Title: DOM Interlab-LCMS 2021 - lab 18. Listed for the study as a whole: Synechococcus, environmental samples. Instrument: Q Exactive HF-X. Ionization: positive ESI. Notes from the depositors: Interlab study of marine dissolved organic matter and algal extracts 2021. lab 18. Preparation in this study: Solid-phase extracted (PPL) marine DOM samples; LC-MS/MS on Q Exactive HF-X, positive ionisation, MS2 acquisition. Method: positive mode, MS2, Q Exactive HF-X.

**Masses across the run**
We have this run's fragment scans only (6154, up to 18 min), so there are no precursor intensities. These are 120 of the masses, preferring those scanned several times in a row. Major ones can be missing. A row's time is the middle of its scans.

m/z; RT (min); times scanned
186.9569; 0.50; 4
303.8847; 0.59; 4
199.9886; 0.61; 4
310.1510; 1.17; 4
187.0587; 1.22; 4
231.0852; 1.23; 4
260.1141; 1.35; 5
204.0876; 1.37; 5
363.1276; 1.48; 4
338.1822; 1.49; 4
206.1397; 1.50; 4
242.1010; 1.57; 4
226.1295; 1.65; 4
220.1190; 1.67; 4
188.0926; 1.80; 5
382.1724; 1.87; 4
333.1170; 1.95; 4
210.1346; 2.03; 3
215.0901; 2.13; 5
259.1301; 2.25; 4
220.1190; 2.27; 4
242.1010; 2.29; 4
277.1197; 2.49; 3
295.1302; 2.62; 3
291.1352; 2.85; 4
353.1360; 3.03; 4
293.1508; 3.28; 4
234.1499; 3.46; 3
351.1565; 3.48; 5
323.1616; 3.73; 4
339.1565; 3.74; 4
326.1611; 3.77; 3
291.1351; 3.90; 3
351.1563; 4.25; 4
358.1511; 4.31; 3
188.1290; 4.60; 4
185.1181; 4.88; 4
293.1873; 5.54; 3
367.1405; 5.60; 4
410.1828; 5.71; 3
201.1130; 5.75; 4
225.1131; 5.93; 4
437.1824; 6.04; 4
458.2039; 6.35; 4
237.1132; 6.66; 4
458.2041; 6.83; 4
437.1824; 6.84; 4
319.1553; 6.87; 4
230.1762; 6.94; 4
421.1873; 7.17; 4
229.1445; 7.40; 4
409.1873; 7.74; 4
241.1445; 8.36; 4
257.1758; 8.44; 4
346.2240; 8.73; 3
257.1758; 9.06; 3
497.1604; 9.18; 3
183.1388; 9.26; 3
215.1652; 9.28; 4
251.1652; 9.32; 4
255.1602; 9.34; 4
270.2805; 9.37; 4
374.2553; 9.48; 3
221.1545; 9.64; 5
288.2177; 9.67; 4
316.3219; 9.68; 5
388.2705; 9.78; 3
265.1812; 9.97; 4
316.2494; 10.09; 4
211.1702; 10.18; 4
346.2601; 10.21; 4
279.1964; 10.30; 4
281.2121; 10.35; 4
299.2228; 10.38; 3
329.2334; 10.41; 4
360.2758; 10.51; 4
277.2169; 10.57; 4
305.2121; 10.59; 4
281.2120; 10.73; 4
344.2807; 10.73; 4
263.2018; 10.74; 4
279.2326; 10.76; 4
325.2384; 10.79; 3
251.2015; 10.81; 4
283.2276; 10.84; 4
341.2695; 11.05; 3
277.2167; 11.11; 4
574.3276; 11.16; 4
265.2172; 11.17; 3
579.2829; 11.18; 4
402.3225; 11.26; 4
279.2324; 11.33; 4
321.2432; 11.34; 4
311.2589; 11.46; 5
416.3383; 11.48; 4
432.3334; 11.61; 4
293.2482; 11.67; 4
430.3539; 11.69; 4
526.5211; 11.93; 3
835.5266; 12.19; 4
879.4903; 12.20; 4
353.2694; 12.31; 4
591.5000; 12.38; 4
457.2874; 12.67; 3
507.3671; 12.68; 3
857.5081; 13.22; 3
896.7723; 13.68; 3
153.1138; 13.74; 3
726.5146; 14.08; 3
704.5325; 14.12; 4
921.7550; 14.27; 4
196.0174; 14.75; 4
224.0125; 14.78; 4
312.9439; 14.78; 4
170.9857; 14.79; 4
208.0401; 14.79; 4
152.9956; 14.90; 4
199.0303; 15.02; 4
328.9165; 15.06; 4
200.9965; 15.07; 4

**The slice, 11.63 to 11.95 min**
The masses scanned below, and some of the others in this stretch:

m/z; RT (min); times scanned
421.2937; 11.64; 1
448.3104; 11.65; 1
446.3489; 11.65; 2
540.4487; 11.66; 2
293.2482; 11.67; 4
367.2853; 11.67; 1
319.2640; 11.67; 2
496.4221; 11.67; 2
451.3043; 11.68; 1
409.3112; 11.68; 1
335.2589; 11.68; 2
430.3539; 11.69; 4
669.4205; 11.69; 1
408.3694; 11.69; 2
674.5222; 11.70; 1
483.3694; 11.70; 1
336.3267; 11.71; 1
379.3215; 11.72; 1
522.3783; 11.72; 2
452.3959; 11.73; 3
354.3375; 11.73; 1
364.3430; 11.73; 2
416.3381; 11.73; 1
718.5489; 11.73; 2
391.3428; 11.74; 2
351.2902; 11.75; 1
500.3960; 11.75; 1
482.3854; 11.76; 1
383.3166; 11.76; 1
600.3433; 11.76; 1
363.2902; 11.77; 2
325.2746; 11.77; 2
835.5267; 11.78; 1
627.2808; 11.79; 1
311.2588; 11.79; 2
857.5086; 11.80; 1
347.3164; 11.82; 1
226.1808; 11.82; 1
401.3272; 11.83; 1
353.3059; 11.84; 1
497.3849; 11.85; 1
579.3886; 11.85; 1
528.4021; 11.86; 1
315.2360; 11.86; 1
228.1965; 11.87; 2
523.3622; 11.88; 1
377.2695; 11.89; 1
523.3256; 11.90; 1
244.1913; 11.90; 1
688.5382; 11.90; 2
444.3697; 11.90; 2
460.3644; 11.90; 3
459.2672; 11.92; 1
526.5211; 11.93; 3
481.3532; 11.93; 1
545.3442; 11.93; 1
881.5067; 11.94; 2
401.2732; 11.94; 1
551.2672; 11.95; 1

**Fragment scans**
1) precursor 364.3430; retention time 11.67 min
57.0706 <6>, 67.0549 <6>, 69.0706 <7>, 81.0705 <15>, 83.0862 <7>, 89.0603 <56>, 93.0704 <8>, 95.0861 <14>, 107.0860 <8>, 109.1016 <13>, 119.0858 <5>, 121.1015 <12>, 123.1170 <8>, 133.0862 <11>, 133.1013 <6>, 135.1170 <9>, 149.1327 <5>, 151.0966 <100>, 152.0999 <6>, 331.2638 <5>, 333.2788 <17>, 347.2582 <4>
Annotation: Ion C20H46NO4+, likely [M+NH4]+ of C20H42O4; structure open.
Ranked candidates for C20H42O4 [M+NH4]+:
  2-[2-(2-tetradecoxyethoxy)ethoxy]ethanol, CCCCCCCCCCCCCCOCCOCCOCCO: 44%
  2-[2-(2-tetradecan-2-yloxyethoxy)ethoxy]ethanol, CCCCCCCCCCCCC(C)OCCOCCOCCO: 6%
  something else: 50%
Peaks:
  57.0706 C4H9+
  67.0549 C5H7+
  69.0706 C5H9+
  81.0705 C6H9+
  83.0862 C6H11+
  93.0704 C7H9+
  95.0861 C7H11+
  107.0860 C8H11+
  109.1016 C8H13+
  119.0858 C9H11+
  123.1170 C9H15+
  133.1013 C10H13+
  135.1170 C10H15+
  149.1327 C11H17+
  151.0966 C6H15O4+

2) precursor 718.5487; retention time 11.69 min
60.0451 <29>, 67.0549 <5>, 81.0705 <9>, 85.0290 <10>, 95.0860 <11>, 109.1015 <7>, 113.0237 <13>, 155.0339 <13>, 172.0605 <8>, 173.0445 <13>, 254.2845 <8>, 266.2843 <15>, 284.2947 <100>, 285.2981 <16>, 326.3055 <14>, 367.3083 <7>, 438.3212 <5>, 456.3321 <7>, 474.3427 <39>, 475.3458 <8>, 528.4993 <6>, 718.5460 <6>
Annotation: Ion formula probably C39H76NO10+.
Peaks:
  60.0451 C2H6NO+
  67.0549 C5H7+
  81.0705 C6H9+
  85.0290 C4H5O2+
  95.0860 C7H11+
  109.1015 C8H13+
  113.0237 C5H5O3+
  155.0339 C7H7O4+
  172.0605 C7H10NO4+
  173.0445 C7H9O5+
  254.2845 C17H36N+
  266.2843 C18H36N+
  284.2947 C18H38NO+
  326.3055 C20H40NO2+
  456.3321 C25H46NO6+
  474.3427 C25H48NO7+
  528.4993 C32H66NO4+
  718.5460 precursor

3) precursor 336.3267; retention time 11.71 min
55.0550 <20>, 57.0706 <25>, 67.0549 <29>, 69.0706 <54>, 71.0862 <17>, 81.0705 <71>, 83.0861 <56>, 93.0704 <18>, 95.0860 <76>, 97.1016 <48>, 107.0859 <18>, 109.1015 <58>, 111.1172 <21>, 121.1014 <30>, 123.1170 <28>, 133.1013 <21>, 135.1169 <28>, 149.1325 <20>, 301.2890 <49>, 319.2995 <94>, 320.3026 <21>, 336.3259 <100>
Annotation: Ion C22H42NO+, likely [M+H]+ of C22H41NO; structure open.
Peaks:
  55.0550 C4H7+
  57.0706 C4H9+
  67.0549 C5H7+
  69.0706 C5H9+
  71.0862 C5H11+
  81.0705 C6H9+
  83.0861 C6H11+
  93.0704 C7H9+
  95.0860 C7H11+
  97.1016 C7H13+
  107.0859 C8H11+
  109.1015 C8H13+
  111.1172 C8H15+
  123.1170 C9H15+
  133.1013 C10H13+
  135.1169 C10H15+
  149.1325 C11H17+
  301.2890 C22H37+ (loss of H2O + NH3)
  319.2995 C22H39O+ (loss of NH3)
  336.3259 precursor

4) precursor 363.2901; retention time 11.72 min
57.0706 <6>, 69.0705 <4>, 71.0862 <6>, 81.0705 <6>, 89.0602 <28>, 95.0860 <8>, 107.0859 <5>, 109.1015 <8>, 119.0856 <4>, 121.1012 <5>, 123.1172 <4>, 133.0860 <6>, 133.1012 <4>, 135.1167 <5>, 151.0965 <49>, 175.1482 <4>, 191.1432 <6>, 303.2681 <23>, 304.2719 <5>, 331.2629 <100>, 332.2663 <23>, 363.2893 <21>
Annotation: Composition C23H39O3+; not identified further.
Peaks:
  57.0706 C4H9+
  71.0862 C5H11+
  81.0705 C6H9+
  95.0860 C7H11+
  107.0859 C8H11+
  109.1015 C8H13+
  123.1172 C9H15+
  133.1012 C10H13+
  135.1167 C10H15+
  175.1482 C13H19+
  191.1432 C13H19O+
  303.2681 C21H35O+ (loss of C2H4O2)
  331.2629 C22H35O2+ (loss of CH4O)
  363.2893 precursor

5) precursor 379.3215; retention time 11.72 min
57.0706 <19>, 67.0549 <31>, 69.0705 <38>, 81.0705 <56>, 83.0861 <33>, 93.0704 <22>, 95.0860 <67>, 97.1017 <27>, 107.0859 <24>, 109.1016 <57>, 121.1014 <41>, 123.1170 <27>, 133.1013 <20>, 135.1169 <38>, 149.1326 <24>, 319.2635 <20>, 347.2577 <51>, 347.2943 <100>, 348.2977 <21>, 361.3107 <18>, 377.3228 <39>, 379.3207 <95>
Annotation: Composition C24H43O3+; not identified further.
Peaks:
  57.0706 C4H9+
  67.0549 C5H7+
  69.0705 C5H9+
  81.0705 C6H9+
  83.0861 C6H11+
  93.0704 C7H9+
  95.0860 C7H11+
  97.1017 C7H13+
  107.0859 C8H11+
  109.1016 C8H13+
  123.1170 C9H15+
  133.1013 C10H13+
  135.1169 C10H15+
  149.1326 C11H17+
  319.2635 C21H35O2+ (loss of C3H8O)
  347.2943 C23H39O2+ (loss of CH4O)
  361.3107 C24H41O2+ (loss of H2O)
  379.3207 precursor

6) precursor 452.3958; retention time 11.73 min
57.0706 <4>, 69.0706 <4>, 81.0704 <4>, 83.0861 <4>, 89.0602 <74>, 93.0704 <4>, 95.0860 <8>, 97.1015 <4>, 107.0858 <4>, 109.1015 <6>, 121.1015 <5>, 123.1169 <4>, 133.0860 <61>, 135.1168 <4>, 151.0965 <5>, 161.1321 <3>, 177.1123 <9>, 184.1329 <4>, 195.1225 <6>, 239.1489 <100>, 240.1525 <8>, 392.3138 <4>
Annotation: [M+NH4]+ of C24H50O6; probably CCCCCCCCCCCCCCOCCOCCOCCOCCOCCO or a near isomer.
Peaks:
  57.0706 C4H9+
  69.0706 C5H9+
  81.0704 C6H9+
  95.0860 C7H11+
  107.0858 C8H11+
  109.1015 C8H13+
  123.1169 C9H15+
  135.1168 C10H15+
  151.0965 C6H15O4+
  184.1329 C10H18NO2+
  195.1225 C8H19O5+
  239.1489 C10H23O6+

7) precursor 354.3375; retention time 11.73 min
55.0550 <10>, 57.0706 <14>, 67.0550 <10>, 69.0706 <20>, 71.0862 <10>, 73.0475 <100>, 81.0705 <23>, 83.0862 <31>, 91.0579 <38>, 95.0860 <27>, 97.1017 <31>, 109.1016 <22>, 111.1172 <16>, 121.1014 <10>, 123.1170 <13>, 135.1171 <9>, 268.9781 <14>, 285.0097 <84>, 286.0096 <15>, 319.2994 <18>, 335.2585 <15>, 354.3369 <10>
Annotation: Ion formula probably C22H44NO2+. Much of the strong signal is not assigned to this ion.

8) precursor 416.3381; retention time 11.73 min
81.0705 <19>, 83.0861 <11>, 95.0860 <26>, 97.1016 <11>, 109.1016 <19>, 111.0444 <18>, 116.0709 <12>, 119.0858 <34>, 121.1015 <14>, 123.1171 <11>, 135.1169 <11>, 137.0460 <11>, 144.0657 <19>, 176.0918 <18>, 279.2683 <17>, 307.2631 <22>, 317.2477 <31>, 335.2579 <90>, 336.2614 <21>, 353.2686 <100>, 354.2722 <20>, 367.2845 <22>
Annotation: Ion C23H46NO5+, likely [M+NH4]+ of C23H42O5; structure open.
Peaks:
  81.0705 C6H9+
  83.0861 C6H11+
  95.0860 C7H11+
  97.1016 C7H13+
  109.1016 C8H13+
  111.0444 C6H7O2+
  119.0858 C9H11+
  123.1171 C9H15+
  135.1169 C10H15+
  176.0918 C7H14NO4+
  279.2683 C19H35O+
  307.2631 C20H35O2+
  317.2477 C21H33O2+
  335.2579 C21H35O3+
  353.2686 C21H37O4+
  367.2845 C22H39O4+

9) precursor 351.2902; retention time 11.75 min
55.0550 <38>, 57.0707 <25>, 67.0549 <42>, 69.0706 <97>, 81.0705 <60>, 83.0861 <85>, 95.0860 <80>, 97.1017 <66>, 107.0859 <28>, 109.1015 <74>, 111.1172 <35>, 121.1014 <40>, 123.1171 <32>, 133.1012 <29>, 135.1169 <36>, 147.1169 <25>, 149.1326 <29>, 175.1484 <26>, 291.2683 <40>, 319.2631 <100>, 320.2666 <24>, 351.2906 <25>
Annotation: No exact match. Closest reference: FA 18:1;O methyl ester ([M+H-H2O]+ 295.2632), shifted by +56.0262 (+C3H4O). That gives C22H39O3+. The formula is firmer than the structure.
Peaks:
  55.0550 C4H7+
  57.0707 C4H9+
  67.0549 C5H7+
  69.0706 C5H9+
  81.0705 C6H9+
  83.0861 C6H11+
  95.0860 C7H11+
  97.1017 C7H13+
  107.0859 C8H11+
  109.1015 C8H13+
  111.1172 C8H15+
  123.1171 C9H15+
  133.1012 C10H13+
  135.1169 C10H15+
  147.1169 C11H15+
  149.1326 C11H17+
  175.1484 C13H19+
  319.2631 C21H35O2+ (loss of CH4O)
  351.2906 precursor

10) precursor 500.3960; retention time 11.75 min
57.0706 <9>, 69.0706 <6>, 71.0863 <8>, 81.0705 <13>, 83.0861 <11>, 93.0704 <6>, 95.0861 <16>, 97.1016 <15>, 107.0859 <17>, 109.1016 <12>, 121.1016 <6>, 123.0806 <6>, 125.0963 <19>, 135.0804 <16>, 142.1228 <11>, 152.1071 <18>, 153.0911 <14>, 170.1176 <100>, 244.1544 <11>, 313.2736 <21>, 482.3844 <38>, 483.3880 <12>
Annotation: Ion C28H54NO6+, likely [M+H]+ of C28H53NO6; structure open. Likely class: Glycerolipids.
Peaks:
  57.0706 C4H9+
  69.0706 C5H9+
  71.0863 C5H11+
  81.0705 C6H9+
  83.0861 C6H11+
  93.0704 C7H9+
  95.0861 C7H11+
  97.1016 C7H13+
  107.0859 C8H11+
  109.1016 C8H13+
  123.0806 C8H11O+
  125.0963 C8H13O+
  135.0804 C9H11O+
  142.1228 C8H16NO+
  152.1071 C9H14NO+
  153.0911 C9H13O2+
  170.1176 C9H16NO2+
  244.1544 C12H22NO4+
  313.2736 C19H37O3+
  482.3844 C28H52NO5+ (loss of H2O)

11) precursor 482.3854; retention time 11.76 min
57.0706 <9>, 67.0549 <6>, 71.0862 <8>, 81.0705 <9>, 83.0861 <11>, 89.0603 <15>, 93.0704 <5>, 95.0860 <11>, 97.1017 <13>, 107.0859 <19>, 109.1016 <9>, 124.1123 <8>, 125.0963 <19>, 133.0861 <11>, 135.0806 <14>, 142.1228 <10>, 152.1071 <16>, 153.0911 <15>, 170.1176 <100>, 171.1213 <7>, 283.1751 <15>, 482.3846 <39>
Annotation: Elutes with scan 10, and the two masses fit one molecule, C28H53NO6, as [M+H]+ there and [M+H-H2O]+ here. So this ion is probably C28H52NO5+.
Peaks:
  57.0706 C4H9+
  67.0549 C5H7+
  71.0862 C5H11+
  81.0705 C6H9+
  83.0861 C6H11+
  93.0704 C7H9+
  95.0860 C7H11+
  97.1017 C7H13+
  107.0859 C8H11+
  109.1016 C8H13+
  124.1123 C8H14N+
  125.0963 C8H13O+
  135.0806 C9H11O+
  142.1228 C8H16NO+
  152.1071 C9H14NO+
  153.0911 C9H13O2+
  170.1176 C9H16NO2+
  482.3846 precursor

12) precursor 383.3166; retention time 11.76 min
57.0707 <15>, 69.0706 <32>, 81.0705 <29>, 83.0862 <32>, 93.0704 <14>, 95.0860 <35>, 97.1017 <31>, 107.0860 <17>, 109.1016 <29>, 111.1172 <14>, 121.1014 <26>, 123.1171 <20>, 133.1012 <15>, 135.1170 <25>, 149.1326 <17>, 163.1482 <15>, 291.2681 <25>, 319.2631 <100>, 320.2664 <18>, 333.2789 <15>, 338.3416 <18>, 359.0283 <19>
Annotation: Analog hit: FA 18:1;O methyl ester | [M+H-H2O]+ | delta +88.0524 | +C4H8O2. Ion formula C23H43O4+. The scaffold is a hypothesis.
Peaks:
  57.0707 C4H9+
  69.0706 C5H9+
  81.0705 C6H9+
  83.0862 C6H11+
  93.0704 C7H9+
  95.0860 C7H11+
  97.1017 C7H13+
  107.0860 C8H11+
  109.1016 C8H13+
  111.1172 C8H15+
  123.1171 C9H15+
  133.1012 C10H13+
  135.1170 C10H15+
  149.1326 C11H17+
  163.1482 C12H19+
  333.2789 C22H37O2+

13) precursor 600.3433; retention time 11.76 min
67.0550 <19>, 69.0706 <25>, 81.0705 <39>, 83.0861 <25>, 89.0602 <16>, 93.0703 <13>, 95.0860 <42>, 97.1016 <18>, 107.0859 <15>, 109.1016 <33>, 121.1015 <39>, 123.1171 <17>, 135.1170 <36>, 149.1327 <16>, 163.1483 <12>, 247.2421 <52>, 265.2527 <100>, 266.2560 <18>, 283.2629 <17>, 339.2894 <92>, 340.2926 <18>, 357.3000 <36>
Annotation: Tentatively the lipid SQMG 18:1 (C27H50O11S, [M+NH4]+).
Peaks:
  67.0550 C5H7+
  69.0706 C5H9+
  81.0705 C6H9+
  83.0861 C6H11+
  89.0602 C4H9O2+
  93.0703 C7H9+
  95.0860 C7H11+
  97.1016 C7H13+
  107.0859 C8H11+
  109.1016 C8H13+
  123.1171 C9H15+
  135.1170 C10H15+
  149.1327 C11H17+
  163.1483 C12H19+
  247.2421 C18H31+
  265.2527 C18H33O+
  283.2629 C18H35O2+
  339.2894 C21H39O3+
  357.3000 C21H41O4+

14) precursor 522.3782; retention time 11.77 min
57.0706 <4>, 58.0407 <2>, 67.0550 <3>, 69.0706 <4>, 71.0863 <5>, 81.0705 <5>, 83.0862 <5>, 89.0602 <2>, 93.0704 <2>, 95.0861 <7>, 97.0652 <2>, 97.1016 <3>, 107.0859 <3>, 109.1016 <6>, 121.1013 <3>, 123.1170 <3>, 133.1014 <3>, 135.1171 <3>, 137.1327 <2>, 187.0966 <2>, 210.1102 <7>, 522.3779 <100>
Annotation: Elutes with scan 10, and together they fit one molecule, C28H53NO6, as [M+H]+ there and [M+Na]+ here. That would make the ion C28H53NNaO6+.
Peaks:
  57.0706 C4H9+
  67.0550 C5H7+
  69.0706 C5H9+
  71.0863 C5H11+
  81.0705 C6H9+
  83.0862 C6H11+
  93.0704 C7H9+
  95.0861 C7H11+
  97.0652 C6H9O+
  97.1016 C7H13+
  107.0859 C8H11+
  109.1016 C8H13+
  123.1170 C9H15+
  133.1014 C10H13+
  135.1171 C10H15+
  137.1327 C10H17+
  187.0966 C9H15O4+
  210.1102 C9H17NNaO3+
  522.3779 precursor

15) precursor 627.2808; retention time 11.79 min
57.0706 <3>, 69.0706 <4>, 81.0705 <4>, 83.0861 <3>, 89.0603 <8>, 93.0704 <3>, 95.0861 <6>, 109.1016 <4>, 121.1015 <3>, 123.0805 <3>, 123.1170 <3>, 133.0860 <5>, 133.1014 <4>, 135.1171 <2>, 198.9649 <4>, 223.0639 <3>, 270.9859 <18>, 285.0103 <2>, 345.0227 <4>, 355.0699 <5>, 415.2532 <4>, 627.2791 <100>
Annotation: Elutes with scan 13, and the two masses fit one molecule, C27H50O11S, as [M+NH4]+ there and [M+2Na-H]+ here. Going by this scan only: By mass alone: 135.1171 C10H15+, 133.1014 C10H13+, 123.1170 C9H15+, 109.1016 C8H13+, 95.0861 C7H11+, 93.0704 C7H9+, 89.0603 C4H9O2+, 83.0861 C6H11+, 81.0705 C6H9+, 69.0706 C5H9+, 57.0706 C4H9+. Commonly read as 89.0603 (polyethylene glycol unit), though other structures fit. No confident formula. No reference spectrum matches.

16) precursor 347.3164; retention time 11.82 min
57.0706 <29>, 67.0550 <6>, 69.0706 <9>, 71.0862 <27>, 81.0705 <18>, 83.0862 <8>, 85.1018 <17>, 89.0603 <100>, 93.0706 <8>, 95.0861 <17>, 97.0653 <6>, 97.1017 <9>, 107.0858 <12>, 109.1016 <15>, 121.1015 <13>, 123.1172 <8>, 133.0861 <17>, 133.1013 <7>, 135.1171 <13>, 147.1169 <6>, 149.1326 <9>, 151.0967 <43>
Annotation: [M+H]+ of C20H42O4; a weak lead is 2-[2-(2-tetradecoxyethoxy)ethoxy]ethanol, CCCCCCCCCCCCCCOCCOCCOCCO or something close to it.
Peaks:
  57.0706 C4H9+
  67.0550 C5H7+
  69.0706 C5H9+
  71.0862 C5H11+
  81.0705 C6H9+
  83.0862 C6H11+
  85.1018 C6H13+
  93.0706 C7H9+
  95.0861 C7H11+
  97.0653 C6H9O+
  97.1017 C7H13+
  107.0858 C8H11+
  109.1016 C8H13+
  123.1172 C9H15+
  133.1013 C10H13+
  135.1171 C10H15+
  147.1169 C11H15+
  149.1326 C11H17+
  151.0967 C6H15O4+

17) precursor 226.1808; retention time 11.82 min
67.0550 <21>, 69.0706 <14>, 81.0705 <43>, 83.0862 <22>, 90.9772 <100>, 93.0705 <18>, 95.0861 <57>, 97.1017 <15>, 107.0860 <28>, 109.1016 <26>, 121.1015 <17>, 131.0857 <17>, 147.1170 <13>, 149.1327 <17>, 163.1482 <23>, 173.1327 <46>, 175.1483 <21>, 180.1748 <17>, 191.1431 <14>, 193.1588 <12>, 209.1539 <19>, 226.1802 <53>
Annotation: Composition C13H24NO2+; not identified further.
Peaks:
  67.0550 C5H7+
  69.0706 C5H9+
  81.0705 C6H9+
  83.0862 C6H11+
  93.0705 C7H9+
  95.0861 C7H11+
  97.1017 C7H13+
  107.0860 C8H11+
  109.1016 C8H13+
  131.0857 C10H11+
  147.1170 C11H15+
  149.1327 C11H17+ (loss of C2H7NO2)
  163.1482 C12H19+ (loss of CH5NO2)
  173.1327 C13H17+ (loss of 2 H2O + NH3)
  180.1748 C12H22N+ (loss of CH2O2)
  191.1431 C13H19O+ (loss of H2O + NH3)
  209.1539 C13H21O2+ (loss of NH3)
  226.1802 precursor

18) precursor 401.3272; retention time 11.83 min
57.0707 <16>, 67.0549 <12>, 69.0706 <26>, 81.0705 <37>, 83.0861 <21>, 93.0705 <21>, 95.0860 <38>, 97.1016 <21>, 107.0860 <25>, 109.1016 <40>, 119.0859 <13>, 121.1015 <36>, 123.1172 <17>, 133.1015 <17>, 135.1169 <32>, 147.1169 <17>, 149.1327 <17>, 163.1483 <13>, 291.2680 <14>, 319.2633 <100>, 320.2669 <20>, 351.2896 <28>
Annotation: Ion C23H45O5+, likely [M+H]+ of C23H44O5; structure open.
Peaks:
  57.0707 C4H9+
  67.0549 C5H7+
  69.0706 C5H9+
  81.0705 C6H9+
  83.0861 C6H11+
  93.0705 C7H9+
  95.0860 C7H11+
  97.1016 C7H13+
  107.0860 C8H11+
  109.1016 C8H13+
  119.0859 C9H11+
  123.1172 C9H15+
  133.1015 C10H13+
  135.1169 C10H15+
  147.1169 C11H15+
  149.1327 C11H17+
  163.1483 C12H19+
  291.2680 C20H35O+
  319.2633 C21H35O2+
  351.2896 C22H39O3+

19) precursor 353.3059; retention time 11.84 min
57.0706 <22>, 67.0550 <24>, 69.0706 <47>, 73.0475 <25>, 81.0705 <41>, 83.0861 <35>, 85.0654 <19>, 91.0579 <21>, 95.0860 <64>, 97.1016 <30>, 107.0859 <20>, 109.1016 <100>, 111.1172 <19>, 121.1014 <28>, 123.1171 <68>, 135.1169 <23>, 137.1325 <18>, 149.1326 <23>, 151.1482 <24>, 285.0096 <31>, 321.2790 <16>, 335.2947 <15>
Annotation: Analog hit: FA 18:1 | [M+H]+ | delta +70.0419 | +C4H6O. Formula C22H40O3, [M+H]+. The scaffold is a hypothesis.
Peaks:
  57.0706 C4H9+
  67.0550 C5H7+
  69.0706 C5H9+
  81.0705 C6H9+
  83.0861 C6H11+
  85.0654 C5H9O+
  95.0860 C7H11+
  97.1016 C7H13+
  107.0859 C8H11+
  109.1016 C8H13+
  111.1172 C8H15+
  123.1171 C9H15+
  135.1169 C10H15+
  137.1325 C10H17+
  149.1326 C11H17+
  151.1482 C11H19+
  335.2947 C22H39O2+ (loss of H2O)

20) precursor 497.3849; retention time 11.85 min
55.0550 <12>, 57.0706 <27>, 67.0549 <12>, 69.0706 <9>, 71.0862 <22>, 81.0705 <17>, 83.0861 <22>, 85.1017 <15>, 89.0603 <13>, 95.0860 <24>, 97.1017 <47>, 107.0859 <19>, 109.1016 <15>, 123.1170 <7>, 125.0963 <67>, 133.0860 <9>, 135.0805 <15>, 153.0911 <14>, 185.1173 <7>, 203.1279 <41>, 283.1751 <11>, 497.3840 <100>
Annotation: Ion formula probably C29H53O6+.
Peaks:
  55.0550 C4H7+
  57.0706 C4H9+
  67.0549 C5H7+
  69.0706 C5H9+
  71.0862 C5H11+
  81.0705 C6H9+
  83.0861 C6H11+
  85.1017 C6H13+
  95.0860 C7H11+
  97.1017 C7H13+
  107.0859 C8H11+
  109.1016 C8H13+
  123.1170 C9H15+
  125.0963 C8H13O+
  135.0805 C9H11O+
  153.0911 C9H13O2+
  185.1173 C10H17O3+
  203.1279 C10H19O4+
  497.3840 precursor

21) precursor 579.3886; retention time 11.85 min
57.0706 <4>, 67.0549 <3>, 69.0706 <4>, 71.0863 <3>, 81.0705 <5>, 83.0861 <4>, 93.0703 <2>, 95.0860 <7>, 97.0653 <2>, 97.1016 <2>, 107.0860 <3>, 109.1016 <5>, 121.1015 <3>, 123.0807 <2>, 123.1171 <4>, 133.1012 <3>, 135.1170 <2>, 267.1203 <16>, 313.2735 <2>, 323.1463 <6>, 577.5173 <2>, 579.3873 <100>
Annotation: Ion C31H56NaO8+, likely [M+Na]+ of C31H56O8; structure open.
Peaks:
  57.0706 C4H9+
  67.0549 C5H7+
  69.0706 C5H9+
  71.0863 C5H11+
  81.0705 C6H9+
  83.0861 C6H11+
  93.0703 C7H9+
  95.0860 C7H11+
  97.0653 C6H9O+
  97.1016 C7H13+
  107.0860 C8H11+
  109.1016 C8H13+
  123.0807 C8H11O+
  123.1171 C9H15+
  133.1012 C10H13+
  135.1170 C10H15+
  267.1203 C12H20NaO5+
  313.2735 C19H37O3+
  323.1463 C15H24NaO6+
  579.3873 precursor

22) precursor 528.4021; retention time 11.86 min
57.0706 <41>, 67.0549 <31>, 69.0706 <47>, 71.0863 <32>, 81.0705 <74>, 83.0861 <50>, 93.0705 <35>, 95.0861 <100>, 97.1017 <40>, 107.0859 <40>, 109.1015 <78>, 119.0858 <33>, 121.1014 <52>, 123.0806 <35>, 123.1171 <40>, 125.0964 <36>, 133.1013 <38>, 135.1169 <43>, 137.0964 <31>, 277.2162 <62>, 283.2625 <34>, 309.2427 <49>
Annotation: Ion formula probably C28H54N3O6+.
Peaks:
  57.0706 C4H9+
  67.0549 C5H7+
  69.0706 C5H9+
  71.0863 C5H11+
  81.0705 C6H9+
  83.0861 C6H11+
  93.0705 C7H9+
  95.0861 C7H11+
  97.1017 C7H13+
  107.0859 C8H11+
  109.1015 C8H13+
  119.0858 C9H11+
  123.0806 C8H11O+
  123.1171 C9H15+
  125.0964 C8H13O+
  133.1013 C10H13+
  135.1169 C10H15+
  137.0964 C9H13O+
  277.2162 C18H29O2+
  309.2427 C19H33O3+

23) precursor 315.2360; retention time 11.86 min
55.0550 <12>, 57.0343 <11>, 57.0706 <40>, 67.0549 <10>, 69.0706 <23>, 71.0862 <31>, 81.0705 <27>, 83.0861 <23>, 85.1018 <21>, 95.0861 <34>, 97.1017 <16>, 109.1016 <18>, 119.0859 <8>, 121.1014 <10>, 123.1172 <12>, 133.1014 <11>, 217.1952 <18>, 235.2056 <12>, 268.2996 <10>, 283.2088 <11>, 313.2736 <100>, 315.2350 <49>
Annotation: Neutral losses: CH4O to 283.2088. By mass alone: 123.1172 C9H15+, 109.1016 C8H13+, 97.1017 C7H13+, 95.0861 C7H11+, 85.1018 C6H13+, 83.0861 C6H11+, 81.0705 C6H9+, 71.0862 C5H11+, 69.0706 C5H9+, 67.0549 C5H7+, 57.0706 C4H9+, 57.0343 C3H5O+, 55.0550 C4H7+. No confident formula. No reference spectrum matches.

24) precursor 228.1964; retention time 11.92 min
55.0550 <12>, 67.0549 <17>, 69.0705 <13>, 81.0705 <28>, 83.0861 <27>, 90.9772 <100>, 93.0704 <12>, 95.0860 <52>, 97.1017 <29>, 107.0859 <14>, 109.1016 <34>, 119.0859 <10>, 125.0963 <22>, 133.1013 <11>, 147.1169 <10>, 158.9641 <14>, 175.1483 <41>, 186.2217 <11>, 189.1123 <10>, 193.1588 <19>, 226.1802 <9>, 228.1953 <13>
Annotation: Composition C13H26NO2+; not identified further.
Peaks:
  55.0550 C4H7+
  67.0549 C5H7+
  69.0705 C5H9+
  81.0705 C6H9+
  83.0861 C6H11+
  93.0704 C7H9+
  95.0860 C7H11+
  97.1017 C7H13+
  107.0859 C8H11+
  109.1016 C8H13+
  119.0859 C9H11+
  125.0963 C8H13O+
  133.1013 C10H13+
  147.1169 C11H15+
  175.1483 C13H19+ (loss of 2 H2O + NH3)
  193.1588 C13H21O+ (loss of H2O + NH3)
  228.1953 precursor

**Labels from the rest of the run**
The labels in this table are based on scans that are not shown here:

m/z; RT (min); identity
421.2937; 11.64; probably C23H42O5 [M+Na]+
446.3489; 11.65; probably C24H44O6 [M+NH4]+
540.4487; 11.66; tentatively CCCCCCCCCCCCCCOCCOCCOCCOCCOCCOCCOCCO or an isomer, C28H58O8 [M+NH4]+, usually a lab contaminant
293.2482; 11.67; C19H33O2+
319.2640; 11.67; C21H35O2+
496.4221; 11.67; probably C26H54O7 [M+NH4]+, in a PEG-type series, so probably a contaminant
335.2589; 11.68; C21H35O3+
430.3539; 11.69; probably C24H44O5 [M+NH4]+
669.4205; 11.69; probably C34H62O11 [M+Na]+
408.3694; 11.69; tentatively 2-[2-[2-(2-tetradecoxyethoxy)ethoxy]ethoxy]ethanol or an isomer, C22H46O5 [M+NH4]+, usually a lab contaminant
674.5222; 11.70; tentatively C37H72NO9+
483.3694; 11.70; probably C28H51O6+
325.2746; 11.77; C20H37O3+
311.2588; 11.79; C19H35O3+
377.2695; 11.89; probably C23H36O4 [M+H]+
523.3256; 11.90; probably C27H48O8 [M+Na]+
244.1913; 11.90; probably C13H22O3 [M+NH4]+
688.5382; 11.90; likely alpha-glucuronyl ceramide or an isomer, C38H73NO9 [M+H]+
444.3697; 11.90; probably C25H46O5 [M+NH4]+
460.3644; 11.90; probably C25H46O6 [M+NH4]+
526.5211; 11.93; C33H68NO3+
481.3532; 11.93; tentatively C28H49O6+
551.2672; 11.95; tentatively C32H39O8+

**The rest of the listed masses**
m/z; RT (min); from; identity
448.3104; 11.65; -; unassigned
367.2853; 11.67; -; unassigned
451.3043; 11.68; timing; probably [M+Na]+ of the molecule that gives 446.3489 (C24H44O6)
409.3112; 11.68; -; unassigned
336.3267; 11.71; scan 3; probably C22H41NO [M+H]+
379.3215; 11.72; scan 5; C24H43O3+
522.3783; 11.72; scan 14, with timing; probably [M+Na]+ of the molecule that gives 500.3960 (C28H53NO6)
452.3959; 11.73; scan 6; likely CCCCCCCCCCCCCCOCCOCCOCCOCCOCCO or an isomer, C24H50O6 [M+NH4]+, usually a lab contaminant
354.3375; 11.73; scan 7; tentatively C22H44NO2+ (the spectrum may be mixed)
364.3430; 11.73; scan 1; probably C20H42O4 [M+NH4]+, in a PEG-type series, so probably a contaminant
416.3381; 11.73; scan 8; probably C23H42O5 [M+NH4]+
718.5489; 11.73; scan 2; tentatively C39H76NO10+
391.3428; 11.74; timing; probably [M+H]+ of the molecule that gives 408.3694 (C22H46O5), usually a lab contaminant
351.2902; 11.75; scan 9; C22H39O3+
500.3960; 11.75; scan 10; probably C28H53NO6 [M+H]+
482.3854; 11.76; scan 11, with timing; probably [M+H-H2O]+ of the molecule that gives 500.3960 (C28H53NO6)
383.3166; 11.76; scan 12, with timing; probably [M+H-H2O]+ of the molecule that gives 401.3272 (C23H44O5)
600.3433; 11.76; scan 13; tentatively SQMG 18:1, C27H50O11S [M+NH4]+
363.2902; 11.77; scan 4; C23H39O3+
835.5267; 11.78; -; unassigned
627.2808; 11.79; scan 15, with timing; probably [M+2Na-H]+ of the molecule that gives 600.3433 (tentatively SQMG 18:1)
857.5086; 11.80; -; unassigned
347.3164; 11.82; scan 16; tentatively 2-[2-(2-tetradecoxyethoxy)ethoxy]ethanol or an isomer, C20H42O4 [M+H]+, usually a lab contaminant
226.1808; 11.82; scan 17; C13H24NO2+
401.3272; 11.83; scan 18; probably C23H44O5 [M+H]+
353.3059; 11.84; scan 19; probably C22H40O3 [M+H]+
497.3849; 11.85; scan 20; tentatively C29H53O6+
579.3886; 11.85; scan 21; probably C31H56O8 [M+Na]+
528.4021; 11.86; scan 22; tentatively C28H54N3O6+
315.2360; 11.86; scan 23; unassigned
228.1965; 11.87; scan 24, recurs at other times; C13H26NO2+ (perhaps background, or a peak's tail)
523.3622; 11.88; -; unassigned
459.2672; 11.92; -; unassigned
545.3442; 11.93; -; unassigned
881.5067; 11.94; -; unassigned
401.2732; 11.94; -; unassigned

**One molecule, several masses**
- At 11.65 min, 2 masses probably come from one molecule, C24H44O6: 446.3489 [M+NH4]+ and 451.3043 [M+Na]+.
- At 11.69 min, 2 masses probably come from one molecule, tentatively 2-[2-[2-(2-tetradecoxyethoxy)ethoxy]ethoxy]ethanol or an isomer (C22H46O5), usually a lab contaminant: 408.3694 [M+NH4]+ and 391.3428 [M+H]+.
- At 11.75 min, 3 masses probably come from one molecule, C28H53NO6: 500.3960 [M+H]+, 522.3783 [M+Na]+ and 482.3854 [M+H-H2O]+.
- At 11.76 min, 2 masses probably come from one molecule, tentatively SQMG 18:1 (C27H50O11S): 600.3433 [M+NH4]+ and 627.2808 [M+2Na-H]+.
- At 11.83 min, 2 masses probably come from one molecule, C23H44O5: 401.3272 [M+H]+ and 383.3166 [M+H-H2O]+.